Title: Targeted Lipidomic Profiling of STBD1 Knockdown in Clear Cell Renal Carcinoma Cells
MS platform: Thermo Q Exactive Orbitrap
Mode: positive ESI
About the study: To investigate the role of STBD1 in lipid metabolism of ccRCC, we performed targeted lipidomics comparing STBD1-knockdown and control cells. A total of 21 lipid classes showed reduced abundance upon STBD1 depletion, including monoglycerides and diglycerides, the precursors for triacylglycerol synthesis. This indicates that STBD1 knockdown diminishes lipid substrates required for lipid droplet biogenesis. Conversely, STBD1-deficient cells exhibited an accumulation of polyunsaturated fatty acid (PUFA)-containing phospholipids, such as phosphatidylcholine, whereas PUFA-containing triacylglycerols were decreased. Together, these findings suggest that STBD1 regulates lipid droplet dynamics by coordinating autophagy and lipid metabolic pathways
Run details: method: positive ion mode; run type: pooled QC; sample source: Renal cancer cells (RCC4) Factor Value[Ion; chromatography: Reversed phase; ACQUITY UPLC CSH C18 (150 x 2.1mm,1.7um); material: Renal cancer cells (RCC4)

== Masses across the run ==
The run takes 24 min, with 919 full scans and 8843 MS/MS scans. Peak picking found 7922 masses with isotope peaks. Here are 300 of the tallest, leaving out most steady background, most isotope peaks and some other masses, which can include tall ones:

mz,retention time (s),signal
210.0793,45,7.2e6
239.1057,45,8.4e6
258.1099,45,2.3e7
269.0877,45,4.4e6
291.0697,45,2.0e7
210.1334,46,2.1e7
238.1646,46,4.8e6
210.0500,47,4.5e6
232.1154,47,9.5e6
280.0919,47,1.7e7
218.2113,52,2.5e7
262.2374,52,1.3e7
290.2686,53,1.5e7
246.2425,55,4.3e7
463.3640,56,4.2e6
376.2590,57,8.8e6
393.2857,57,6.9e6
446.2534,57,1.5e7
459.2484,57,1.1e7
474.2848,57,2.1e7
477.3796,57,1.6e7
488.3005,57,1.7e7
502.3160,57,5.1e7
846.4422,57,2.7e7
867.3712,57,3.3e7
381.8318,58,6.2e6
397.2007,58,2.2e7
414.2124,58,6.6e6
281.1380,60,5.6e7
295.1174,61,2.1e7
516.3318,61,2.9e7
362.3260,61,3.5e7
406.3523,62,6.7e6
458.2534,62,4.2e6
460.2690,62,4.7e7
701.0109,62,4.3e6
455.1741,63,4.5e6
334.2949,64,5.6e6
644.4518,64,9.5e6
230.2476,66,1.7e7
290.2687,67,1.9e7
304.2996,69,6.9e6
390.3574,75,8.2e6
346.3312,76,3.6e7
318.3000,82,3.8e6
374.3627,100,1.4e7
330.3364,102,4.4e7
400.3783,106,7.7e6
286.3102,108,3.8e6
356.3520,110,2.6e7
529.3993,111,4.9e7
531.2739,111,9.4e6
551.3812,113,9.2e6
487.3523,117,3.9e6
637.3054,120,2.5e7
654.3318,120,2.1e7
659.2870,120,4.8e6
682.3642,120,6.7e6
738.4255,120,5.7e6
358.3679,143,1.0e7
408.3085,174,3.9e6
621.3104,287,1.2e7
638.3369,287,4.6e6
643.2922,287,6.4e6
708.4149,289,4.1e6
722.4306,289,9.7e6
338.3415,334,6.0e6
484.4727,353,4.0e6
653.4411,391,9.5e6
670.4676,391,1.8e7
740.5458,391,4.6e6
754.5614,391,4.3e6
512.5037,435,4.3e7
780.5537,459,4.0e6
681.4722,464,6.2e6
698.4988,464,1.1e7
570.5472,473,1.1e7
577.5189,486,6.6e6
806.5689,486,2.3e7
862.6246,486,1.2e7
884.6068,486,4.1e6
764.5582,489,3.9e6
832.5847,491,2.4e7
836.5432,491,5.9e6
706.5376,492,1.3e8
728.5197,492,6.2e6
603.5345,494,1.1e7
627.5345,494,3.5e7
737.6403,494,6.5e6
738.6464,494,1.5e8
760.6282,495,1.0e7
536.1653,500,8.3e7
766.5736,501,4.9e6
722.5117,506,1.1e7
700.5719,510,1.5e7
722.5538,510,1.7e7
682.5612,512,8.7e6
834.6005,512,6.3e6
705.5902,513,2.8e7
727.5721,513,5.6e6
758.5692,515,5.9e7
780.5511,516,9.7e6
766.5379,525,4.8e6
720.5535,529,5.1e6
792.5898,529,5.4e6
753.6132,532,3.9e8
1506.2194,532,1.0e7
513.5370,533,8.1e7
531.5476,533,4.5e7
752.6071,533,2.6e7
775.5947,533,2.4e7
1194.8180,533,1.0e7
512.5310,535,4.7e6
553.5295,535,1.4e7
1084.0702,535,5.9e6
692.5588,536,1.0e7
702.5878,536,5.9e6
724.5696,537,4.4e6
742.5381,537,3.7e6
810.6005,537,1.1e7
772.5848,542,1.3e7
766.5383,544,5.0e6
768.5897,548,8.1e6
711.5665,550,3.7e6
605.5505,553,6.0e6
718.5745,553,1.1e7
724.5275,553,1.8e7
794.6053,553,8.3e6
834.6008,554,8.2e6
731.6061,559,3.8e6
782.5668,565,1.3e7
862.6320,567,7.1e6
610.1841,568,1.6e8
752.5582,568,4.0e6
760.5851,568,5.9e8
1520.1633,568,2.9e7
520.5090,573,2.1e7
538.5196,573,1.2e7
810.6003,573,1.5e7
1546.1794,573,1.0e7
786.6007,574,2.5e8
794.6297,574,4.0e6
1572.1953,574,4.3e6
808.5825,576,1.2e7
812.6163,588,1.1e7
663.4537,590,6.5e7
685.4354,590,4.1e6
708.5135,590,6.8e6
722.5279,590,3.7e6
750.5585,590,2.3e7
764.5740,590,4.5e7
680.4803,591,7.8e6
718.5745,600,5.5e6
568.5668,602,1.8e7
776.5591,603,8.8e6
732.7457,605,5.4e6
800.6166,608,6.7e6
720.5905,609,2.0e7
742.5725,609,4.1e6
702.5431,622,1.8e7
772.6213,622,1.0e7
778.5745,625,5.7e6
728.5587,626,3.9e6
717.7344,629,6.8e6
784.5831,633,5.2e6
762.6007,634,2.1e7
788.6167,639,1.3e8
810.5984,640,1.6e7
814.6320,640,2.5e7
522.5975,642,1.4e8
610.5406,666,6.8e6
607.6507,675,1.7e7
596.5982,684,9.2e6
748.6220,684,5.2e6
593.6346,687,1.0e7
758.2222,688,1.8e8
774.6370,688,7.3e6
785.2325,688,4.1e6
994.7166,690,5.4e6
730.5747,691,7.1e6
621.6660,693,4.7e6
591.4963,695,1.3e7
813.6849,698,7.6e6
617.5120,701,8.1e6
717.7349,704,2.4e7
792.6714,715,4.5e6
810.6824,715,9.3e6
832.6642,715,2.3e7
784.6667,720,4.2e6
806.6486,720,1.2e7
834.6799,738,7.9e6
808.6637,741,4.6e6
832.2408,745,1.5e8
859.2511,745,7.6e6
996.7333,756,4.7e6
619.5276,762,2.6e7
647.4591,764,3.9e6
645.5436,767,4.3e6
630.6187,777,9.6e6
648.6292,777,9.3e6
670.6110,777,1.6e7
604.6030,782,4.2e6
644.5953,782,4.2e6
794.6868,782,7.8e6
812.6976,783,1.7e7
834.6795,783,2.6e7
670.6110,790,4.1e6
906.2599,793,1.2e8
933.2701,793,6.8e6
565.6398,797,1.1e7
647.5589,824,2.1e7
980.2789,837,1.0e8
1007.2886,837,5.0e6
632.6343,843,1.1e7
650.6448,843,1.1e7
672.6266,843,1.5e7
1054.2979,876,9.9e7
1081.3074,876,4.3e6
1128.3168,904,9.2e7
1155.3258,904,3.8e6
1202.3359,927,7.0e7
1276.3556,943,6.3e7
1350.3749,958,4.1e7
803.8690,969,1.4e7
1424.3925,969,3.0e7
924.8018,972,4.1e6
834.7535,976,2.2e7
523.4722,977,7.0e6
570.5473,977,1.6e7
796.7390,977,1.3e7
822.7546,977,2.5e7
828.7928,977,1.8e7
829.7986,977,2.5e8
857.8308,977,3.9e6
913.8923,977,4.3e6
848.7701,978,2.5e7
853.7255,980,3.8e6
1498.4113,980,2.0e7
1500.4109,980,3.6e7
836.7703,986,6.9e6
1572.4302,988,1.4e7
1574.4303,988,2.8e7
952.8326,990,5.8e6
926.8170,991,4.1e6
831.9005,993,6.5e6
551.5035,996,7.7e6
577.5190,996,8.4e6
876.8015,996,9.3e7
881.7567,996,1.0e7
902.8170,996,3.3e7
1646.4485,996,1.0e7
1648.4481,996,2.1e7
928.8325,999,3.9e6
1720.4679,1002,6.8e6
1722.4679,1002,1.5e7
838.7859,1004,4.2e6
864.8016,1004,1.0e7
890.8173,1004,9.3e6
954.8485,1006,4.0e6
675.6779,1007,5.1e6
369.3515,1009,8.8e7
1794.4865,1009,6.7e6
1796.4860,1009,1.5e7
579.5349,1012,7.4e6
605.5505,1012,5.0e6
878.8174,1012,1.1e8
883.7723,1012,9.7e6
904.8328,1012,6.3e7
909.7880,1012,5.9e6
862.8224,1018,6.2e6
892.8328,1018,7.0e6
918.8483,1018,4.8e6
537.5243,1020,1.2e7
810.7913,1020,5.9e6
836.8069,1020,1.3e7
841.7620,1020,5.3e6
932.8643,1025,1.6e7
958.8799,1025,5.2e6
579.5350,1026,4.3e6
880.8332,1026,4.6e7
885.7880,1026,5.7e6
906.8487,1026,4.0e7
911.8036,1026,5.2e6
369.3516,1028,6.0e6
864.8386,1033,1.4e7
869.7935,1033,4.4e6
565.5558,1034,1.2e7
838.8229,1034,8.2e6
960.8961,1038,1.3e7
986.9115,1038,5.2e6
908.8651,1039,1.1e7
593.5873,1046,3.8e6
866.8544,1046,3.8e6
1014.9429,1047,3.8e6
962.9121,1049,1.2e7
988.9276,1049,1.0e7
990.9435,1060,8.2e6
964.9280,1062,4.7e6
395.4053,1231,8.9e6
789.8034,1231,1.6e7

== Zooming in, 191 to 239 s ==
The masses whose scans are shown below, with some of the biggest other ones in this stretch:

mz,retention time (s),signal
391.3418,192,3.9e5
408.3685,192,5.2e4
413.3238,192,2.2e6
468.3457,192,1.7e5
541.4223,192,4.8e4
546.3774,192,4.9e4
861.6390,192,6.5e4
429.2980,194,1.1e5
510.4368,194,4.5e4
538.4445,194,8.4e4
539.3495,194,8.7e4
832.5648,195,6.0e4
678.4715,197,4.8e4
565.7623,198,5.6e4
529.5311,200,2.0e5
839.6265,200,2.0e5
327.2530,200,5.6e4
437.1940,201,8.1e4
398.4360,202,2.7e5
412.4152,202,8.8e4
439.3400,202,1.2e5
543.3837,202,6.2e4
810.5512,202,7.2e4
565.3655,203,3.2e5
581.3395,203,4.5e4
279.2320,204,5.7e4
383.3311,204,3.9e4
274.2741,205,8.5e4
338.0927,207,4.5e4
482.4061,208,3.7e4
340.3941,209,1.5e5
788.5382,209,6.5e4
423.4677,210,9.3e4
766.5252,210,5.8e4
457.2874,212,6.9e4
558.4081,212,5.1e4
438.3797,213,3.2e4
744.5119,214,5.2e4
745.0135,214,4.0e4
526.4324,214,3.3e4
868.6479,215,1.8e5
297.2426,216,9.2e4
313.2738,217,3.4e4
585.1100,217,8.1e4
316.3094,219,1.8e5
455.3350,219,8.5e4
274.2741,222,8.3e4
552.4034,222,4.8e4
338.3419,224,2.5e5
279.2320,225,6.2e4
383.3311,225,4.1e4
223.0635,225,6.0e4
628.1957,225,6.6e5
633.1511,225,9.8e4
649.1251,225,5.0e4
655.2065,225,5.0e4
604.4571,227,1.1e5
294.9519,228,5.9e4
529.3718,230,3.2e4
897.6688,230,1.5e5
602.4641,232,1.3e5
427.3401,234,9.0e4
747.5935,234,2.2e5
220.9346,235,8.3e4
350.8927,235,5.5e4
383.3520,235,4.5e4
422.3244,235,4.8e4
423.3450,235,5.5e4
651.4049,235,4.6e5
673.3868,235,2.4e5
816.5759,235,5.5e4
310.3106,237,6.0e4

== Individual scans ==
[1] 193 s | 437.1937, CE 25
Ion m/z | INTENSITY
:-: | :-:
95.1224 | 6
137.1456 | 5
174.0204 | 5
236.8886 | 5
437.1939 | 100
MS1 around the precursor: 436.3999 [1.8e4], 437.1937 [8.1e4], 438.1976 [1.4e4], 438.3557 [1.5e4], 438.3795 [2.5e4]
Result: Ion formula probably C24H30NaO6+. Another ion of the same compound would help confirm this.

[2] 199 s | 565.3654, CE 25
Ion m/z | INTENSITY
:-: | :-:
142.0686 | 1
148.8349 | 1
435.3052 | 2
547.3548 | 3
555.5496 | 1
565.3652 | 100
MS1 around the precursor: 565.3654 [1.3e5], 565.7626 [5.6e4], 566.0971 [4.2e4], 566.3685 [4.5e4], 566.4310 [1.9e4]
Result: Ion C29H54N2NaO5S+, likely [M+Na]+ of C29H54N2O5S; structure open. Likely class: Fatty Acyls. Another ion of the same compound would help confirm this.
Peak formulas, by exact mass: 142.0686 = C7H12NS+ | 435.3052 = C25H43N2O2S+ | 547.3548 = C29H52N2NaO4S+ (loss of H2O) | 565.3652 = C29H54N2NaO5S+ (precursor)

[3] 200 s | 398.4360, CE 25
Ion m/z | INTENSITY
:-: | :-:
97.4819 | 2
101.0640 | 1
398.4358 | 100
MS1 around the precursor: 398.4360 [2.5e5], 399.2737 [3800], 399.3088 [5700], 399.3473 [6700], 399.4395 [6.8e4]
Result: Ion formula probably C26H56NO+. A better scan would help confirm this.

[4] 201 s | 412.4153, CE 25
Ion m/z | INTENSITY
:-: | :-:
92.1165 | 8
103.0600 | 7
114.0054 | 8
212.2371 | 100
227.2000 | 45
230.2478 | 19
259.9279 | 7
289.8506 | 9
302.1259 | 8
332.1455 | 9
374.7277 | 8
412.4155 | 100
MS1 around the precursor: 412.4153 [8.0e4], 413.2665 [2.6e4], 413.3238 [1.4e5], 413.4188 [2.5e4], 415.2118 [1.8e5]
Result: Ion formula probably C26H54NO2+. A better scan would help confirm this.

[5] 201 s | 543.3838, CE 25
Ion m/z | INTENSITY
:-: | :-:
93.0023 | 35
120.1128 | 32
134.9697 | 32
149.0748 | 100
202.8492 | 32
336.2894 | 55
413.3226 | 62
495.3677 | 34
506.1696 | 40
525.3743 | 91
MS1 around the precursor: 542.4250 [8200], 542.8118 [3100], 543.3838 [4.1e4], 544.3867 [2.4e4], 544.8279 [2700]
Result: Appears at about the same time as scan 2, and together they fit one molecule, C29H54N2O5S, as [M+Na]+ there and [M+H]+ here. The ion is then C29H55N2O5S+.

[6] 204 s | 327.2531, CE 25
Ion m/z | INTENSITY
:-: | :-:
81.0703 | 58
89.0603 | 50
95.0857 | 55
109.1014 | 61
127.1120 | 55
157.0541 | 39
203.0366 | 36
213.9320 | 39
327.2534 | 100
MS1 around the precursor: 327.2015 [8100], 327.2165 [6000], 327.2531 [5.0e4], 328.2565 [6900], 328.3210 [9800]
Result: The ion is C19H35O4+.
Peak formulas, by exact mass: 81.0703 = C6H9+ | 95.0857 = C7H11+ | 109.1014 = C8H13+ | 127.1120 = C8H15O+ | 327.2534 = C19H35O4+ (precursor)

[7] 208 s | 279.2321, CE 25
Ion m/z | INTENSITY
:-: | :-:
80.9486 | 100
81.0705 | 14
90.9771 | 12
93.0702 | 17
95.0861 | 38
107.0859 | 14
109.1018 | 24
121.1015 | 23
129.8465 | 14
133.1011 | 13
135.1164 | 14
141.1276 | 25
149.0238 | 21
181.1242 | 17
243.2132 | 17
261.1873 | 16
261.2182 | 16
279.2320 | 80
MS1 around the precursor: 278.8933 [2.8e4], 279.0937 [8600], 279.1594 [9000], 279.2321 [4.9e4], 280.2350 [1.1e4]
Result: The ion is C18H31O2+. A better scan would help confirm this. The spectrum may be mixed.

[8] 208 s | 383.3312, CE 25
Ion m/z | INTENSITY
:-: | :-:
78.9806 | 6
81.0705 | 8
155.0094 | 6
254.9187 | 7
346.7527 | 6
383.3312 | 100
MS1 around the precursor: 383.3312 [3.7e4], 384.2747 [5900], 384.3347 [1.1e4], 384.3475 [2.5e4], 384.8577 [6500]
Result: Ion formula probably C27H43O+.

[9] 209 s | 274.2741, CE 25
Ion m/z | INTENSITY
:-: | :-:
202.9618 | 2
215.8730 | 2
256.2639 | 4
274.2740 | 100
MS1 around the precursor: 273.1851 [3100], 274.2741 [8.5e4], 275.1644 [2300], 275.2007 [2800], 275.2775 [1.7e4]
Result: The ion is C16H36NO2+.
Peak formulas, by exact mass: 256.2639 = C16H34NO+ (loss of H2O) | 274.2740 = C16H36NO2+ (precursor)

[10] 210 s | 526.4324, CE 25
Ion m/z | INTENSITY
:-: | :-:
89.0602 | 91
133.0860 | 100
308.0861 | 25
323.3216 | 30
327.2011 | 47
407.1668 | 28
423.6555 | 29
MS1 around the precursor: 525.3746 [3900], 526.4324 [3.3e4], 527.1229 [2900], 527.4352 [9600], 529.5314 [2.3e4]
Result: Ion C27H60NO8+, likely [M+NH4]+ of C27H56O8; structure open. Likely class: Organooxygen compounds. A better scan would help confirm this.
Chance of each structure for C27H56O8 [M+NH4]+: 0.17 CCCCCCCCCCCCCOCCOCCOCCOCCOCCOCCOCCO | 0.09 CCCCCCCCCCCC(C)OCCOCCOCCOCCOCCOCCOCCO (in silico) | 0.74 none of these

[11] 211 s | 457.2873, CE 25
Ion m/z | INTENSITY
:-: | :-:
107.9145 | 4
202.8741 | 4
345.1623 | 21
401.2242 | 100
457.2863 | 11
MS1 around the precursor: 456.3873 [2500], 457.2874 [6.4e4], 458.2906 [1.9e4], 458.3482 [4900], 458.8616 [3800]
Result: Ion formula probably C28H42O3P+. A better scan would help confirm this.

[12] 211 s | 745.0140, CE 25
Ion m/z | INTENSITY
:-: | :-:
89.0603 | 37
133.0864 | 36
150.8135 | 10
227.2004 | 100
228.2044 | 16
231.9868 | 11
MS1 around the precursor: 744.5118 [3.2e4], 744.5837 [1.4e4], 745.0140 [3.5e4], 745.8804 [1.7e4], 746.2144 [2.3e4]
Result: Small ions: 133.0864 C6H13O3+, 89.0603 C4H9O2+. Commonly read as 133.0864 (polyethylene glycol unit), 89.0603 (polyethylene glycol unit), though other structures fit.

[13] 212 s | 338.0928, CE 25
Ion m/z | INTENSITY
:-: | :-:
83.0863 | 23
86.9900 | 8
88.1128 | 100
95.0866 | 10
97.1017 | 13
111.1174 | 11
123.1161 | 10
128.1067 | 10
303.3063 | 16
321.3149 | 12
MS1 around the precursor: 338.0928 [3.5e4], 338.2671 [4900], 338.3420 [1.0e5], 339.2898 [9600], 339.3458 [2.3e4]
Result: Small ions: 111.1174 C8H15+, 97.1017 C7H13+, 88.1128 C5H14N+, 83.0863 C6H11+. The spectrum may be mixed.

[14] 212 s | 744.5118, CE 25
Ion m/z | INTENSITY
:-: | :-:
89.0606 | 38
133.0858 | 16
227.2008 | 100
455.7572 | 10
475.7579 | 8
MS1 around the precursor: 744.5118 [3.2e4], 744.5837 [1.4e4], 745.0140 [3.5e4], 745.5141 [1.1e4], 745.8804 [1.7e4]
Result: Tentatively CCCCCCCCCCCC(=O)OCCOCCOCCOCCOCCOCCOCCOCCOCCOCCOCCOC(C)=O or a related isomer (C36H70O14, [M+NH4]+). Likely class: Fatty Acyls. A better scan would help confirm this.
Peak formulas, by exact mass: 89.0606 = C4H9O2+ | 133.0858 = C6H13O3+ | 227.2008 = C14H27O2+

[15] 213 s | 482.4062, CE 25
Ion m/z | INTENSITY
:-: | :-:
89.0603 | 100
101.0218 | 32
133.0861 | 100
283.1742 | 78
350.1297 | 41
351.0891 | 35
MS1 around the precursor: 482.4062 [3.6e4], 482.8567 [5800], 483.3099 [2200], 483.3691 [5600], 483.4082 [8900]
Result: Ion C25H56NO7+, likely [M+NH4]+ of C25H52O7; structure open. Likely class: Organooxygen compounds. A better scan would help confirm this.
Chance of each structure for C25H52O7 [M+NH4]+: 0.25 CCCCCCCCCCCCCOCCOCCOCCOCCOCCOCCO | 0.05 CCCCCCCCCCCC(C)OCCOCCOCCOCCOCCOCCO (in silico) | 0.70 none of these

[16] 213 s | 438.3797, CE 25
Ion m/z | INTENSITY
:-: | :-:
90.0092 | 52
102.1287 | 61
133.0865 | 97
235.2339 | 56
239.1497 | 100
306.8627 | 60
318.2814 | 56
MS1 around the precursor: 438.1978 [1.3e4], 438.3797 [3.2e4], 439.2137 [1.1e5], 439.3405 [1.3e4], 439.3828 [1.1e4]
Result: The ion is C23H52NO6+. Likely class: Organooxygen compounds. A better scan would help confirm this.
Peak formulas, by exact mass: 239.1497 = C10H23O6+

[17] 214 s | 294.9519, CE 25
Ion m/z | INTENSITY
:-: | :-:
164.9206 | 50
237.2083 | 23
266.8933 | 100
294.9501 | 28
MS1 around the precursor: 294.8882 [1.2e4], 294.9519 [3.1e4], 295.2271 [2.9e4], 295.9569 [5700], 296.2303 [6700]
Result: Likely inorganic or metal-containing ion. A better scan would help confirm this. The spectrum may be mixed.

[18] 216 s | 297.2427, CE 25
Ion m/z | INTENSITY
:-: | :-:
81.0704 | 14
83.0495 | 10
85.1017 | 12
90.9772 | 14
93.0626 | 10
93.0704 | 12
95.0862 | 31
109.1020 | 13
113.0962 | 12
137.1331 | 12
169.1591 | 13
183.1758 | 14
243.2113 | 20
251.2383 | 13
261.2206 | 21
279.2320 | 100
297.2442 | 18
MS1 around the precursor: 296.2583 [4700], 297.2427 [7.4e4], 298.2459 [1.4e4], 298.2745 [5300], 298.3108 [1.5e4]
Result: The ion is C18H33O3+.
Peak formulas, by exact mass: 81.0704 = C6H9+ | 83.0495 = C5H7O+ | 85.1017 = C6H13+ | 93.0704 = C7H9+ | 95.0862 = C7H11+ | 109.1020 = C8H13+ | 113.0962 = C7H13O+ | 137.1331 = C10H17+ | 169.1591 = C11H21O+ | 183.1758 = C12H23O+ | 243.2113 = C18H27+ (loss of 3 H2O) | 251.2383 = C17H31O+ (loss of CH2O2) | 297.2442 = C18H33O3+ (precursor)

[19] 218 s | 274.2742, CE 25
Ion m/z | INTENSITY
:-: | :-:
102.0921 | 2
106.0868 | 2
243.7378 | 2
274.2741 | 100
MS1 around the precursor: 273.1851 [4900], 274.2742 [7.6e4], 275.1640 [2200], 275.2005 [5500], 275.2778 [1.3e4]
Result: The ion is C16H36NO2+.
Peak formulas, by exact mass: 102.0921 = C5H12NO+ | 106.0868 = C4H12NO2+ | 274.2741 = C16H36NO2+ (precursor)

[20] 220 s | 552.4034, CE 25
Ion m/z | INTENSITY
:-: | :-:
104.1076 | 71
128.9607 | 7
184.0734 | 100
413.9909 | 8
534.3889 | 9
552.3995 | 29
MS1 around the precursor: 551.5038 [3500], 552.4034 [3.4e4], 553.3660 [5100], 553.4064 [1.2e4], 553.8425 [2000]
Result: LPC 20:0, C28H58NO7P, [M+H]+; lysophosphatidylcholine by its class-specific fragments.
Peak formulas, by exact mass: 104.1076 = C5H14NO+ | 184.0734 = C5H15NO4P+ | 552.3995 = C28H59NO7P+ (precursor)

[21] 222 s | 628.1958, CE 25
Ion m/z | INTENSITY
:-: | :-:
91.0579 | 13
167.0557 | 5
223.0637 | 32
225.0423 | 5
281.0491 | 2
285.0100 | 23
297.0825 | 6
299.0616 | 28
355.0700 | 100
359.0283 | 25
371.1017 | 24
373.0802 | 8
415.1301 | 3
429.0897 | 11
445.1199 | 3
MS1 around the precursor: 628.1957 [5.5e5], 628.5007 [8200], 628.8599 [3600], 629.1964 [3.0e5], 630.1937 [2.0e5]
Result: Likely siloxane background ion.

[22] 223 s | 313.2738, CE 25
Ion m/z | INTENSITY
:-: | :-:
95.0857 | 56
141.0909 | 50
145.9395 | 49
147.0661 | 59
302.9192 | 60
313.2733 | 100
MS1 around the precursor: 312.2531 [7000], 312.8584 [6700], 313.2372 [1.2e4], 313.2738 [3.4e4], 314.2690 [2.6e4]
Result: Ion formula probably C19H37O3+.

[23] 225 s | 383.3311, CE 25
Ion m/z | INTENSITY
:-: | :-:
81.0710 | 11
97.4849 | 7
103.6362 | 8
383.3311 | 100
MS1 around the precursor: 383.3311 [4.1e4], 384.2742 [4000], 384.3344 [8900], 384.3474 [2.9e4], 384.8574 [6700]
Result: Ion formula probably C27H43O+. A better scan would help confirm this.

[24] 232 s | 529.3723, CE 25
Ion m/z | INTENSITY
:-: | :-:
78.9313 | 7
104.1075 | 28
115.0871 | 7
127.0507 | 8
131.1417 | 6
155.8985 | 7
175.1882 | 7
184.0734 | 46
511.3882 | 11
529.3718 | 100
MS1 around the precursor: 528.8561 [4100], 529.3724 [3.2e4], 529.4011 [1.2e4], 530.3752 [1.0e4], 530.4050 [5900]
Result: Small ions: 127.0507 C5H7N2O2+, 115.0871 C5H11N2O+, 104.1075 C5H14NO+. Commonly read as 104.1075 (choline), though other structures fit.

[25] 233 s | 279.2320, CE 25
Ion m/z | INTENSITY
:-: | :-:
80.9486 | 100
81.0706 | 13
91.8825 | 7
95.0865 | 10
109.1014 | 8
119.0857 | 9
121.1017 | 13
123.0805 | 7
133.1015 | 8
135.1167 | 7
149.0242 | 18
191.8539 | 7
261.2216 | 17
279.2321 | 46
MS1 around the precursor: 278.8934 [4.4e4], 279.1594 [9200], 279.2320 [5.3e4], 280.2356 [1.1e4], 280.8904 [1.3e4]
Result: The ion is C18H31O2+. The spectrum may be mixed.

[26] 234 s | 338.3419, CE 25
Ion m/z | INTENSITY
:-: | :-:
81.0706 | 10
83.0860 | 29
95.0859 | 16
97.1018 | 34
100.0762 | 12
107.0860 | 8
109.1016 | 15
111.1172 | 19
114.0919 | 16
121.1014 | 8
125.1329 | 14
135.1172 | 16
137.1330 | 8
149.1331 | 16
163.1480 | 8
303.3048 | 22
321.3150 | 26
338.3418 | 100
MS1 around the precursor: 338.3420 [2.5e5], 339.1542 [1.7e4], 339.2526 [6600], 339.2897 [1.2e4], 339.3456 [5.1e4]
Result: Ion C22H44NO+, likely [M+H]+ of C22H43NO; structure open. Likely class: Fatty Acyls.
Peak formulas, by exact mass: 81.0706 = C6H9+ | 83.0860 = C6H11+ | 95.0859 = C7H11+ | 97.1018 = C7H13+ | 100.0762 = C5H10NO+ | 107.0860 = C8H11+ | 109.1016 = C8H13+ | 111.1172 = C8H15+ | 114.0919 = C6H12NO+ | 121.1014 = C9H13+ | 125.1329 = C9H17+ | 135.1172 = C10H15+ | 137.1330 = C10H17+ | 149.1331 = C11H17+ | 163.1480 = C12H19+ | 338.3418 = C22H44NO+ (precursor)

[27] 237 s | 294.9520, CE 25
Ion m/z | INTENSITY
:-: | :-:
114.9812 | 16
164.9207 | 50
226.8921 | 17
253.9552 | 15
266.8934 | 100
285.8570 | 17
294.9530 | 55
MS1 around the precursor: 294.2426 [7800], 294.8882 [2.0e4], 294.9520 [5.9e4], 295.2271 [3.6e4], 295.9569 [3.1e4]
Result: Likely inorganic or metal-containing ion. The spectrum may be mixed.

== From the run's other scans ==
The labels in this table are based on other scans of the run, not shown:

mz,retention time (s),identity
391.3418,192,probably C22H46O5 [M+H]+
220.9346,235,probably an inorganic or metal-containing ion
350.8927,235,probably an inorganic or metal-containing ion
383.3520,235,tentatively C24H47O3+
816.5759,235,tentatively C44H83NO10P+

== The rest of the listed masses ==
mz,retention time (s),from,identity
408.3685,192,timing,probably [M+NH4]+ of the molecule that gives 391.3418 (C22H46O5)
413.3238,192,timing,probably [M+Na]+ of the molecule that gives 391.3418 (C22H46O5)
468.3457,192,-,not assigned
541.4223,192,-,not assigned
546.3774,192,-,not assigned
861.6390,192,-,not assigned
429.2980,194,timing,probably [M+K]+ of the molecule that gives 391.3418 (C22H46O5)
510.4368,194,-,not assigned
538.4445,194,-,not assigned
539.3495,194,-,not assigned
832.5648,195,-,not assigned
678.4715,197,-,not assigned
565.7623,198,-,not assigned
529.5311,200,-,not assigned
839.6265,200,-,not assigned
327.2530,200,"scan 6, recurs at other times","C19H35O4+ (perhaps background, or a peak's tail)"
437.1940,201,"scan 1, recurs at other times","tentatively C24H30NaO6+ (perhaps background, or a peak's tail)"
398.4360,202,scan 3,tentatively C26H56NO+
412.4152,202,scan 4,tentatively C26H54NO2+
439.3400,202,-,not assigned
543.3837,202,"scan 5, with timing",probably [M+H]+ of the molecule that gives 565.3655 (C29H54N2O5S)
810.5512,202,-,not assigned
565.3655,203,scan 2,probably C29H54N2O5S [M+Na]+
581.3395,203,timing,probably [M+K]+ of the molecule that gives 565.3655 (C29H54N2O5S)
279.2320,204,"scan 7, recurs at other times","probably C18H31O2+ (the spectrum may be mixed) (perhaps background, or a peak's tail)"
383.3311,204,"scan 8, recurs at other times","tentatively C27H43O+ (perhaps background, or a peak's tail)"
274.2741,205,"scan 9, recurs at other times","C16H36NO2+ (perhaps background, or a peak's tail)"
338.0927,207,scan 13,not assigned
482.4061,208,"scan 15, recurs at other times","probably C25H52O7 [M+NH4]+ (perhaps background, or a peak's tail)"
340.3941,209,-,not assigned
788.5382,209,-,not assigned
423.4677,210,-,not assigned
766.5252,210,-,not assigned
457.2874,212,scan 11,tentatively C28H42O3P+
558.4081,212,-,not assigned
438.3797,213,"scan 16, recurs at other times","probably C23H52NO6+ (perhaps background, or a peak's tail)"
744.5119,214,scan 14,"tentatively CCCCCCCCCCCC(=O)OCCOCCOCCOCCOCCOCCOCCOCCOCCOCCOCCOC(C)=O or an isomer, C36H70O14 [M+NH4]+, usually a lab contaminant"
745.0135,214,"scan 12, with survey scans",probably an isotope peak of 744.5119
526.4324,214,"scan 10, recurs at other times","probably C27H56O8 [M+NH4]+ (perhaps background, or a peak's tail)"
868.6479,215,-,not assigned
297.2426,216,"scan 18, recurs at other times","C18H33O3+ (perhaps background, or a peak's tail)"
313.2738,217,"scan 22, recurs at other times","tentatively C19H37O3+ (perhaps background, or a peak's tail)"
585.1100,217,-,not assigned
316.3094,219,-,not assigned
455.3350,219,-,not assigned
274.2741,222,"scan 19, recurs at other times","C16H36NO2+ (perhaps background, or a peak's tail)"
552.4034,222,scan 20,"LPC 20:0, C28H58NO7P [M+H]+"
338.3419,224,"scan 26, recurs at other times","probably C22H43NO [M+H]+ (perhaps background, or a peak's tail)"
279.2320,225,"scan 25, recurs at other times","probably C18H31O2+ (the spectrum may be mixed) (perhaps background, or a peak's tail)"
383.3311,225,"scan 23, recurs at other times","tentatively C27H43O+ (perhaps background, or a peak's tail)"
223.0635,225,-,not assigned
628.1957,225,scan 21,probably a siloxane background ion
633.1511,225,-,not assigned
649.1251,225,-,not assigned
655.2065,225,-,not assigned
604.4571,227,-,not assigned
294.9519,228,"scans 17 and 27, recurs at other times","probably an inorganic or metal-containing ion (perhaps background, or a peak's tail)"
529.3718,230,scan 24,not assigned
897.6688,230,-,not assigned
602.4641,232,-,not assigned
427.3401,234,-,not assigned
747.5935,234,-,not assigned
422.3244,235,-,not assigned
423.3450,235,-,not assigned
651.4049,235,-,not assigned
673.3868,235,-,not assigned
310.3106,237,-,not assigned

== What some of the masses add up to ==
- At 192 s, 4 masses probably come from one molecule, C22H46O5: 391.3418 [M+H]+, 413.3238 [M+Na]+, 408.3685 [M+NH4]+ and 429.2980 [M+K]+.
- At 203 s, 3 masses probably come from one molecule, C29H54N2O5S: 565.3655 [M+Na]+, 543.3837 [M+H]+ and 581.3395 [M+K]+.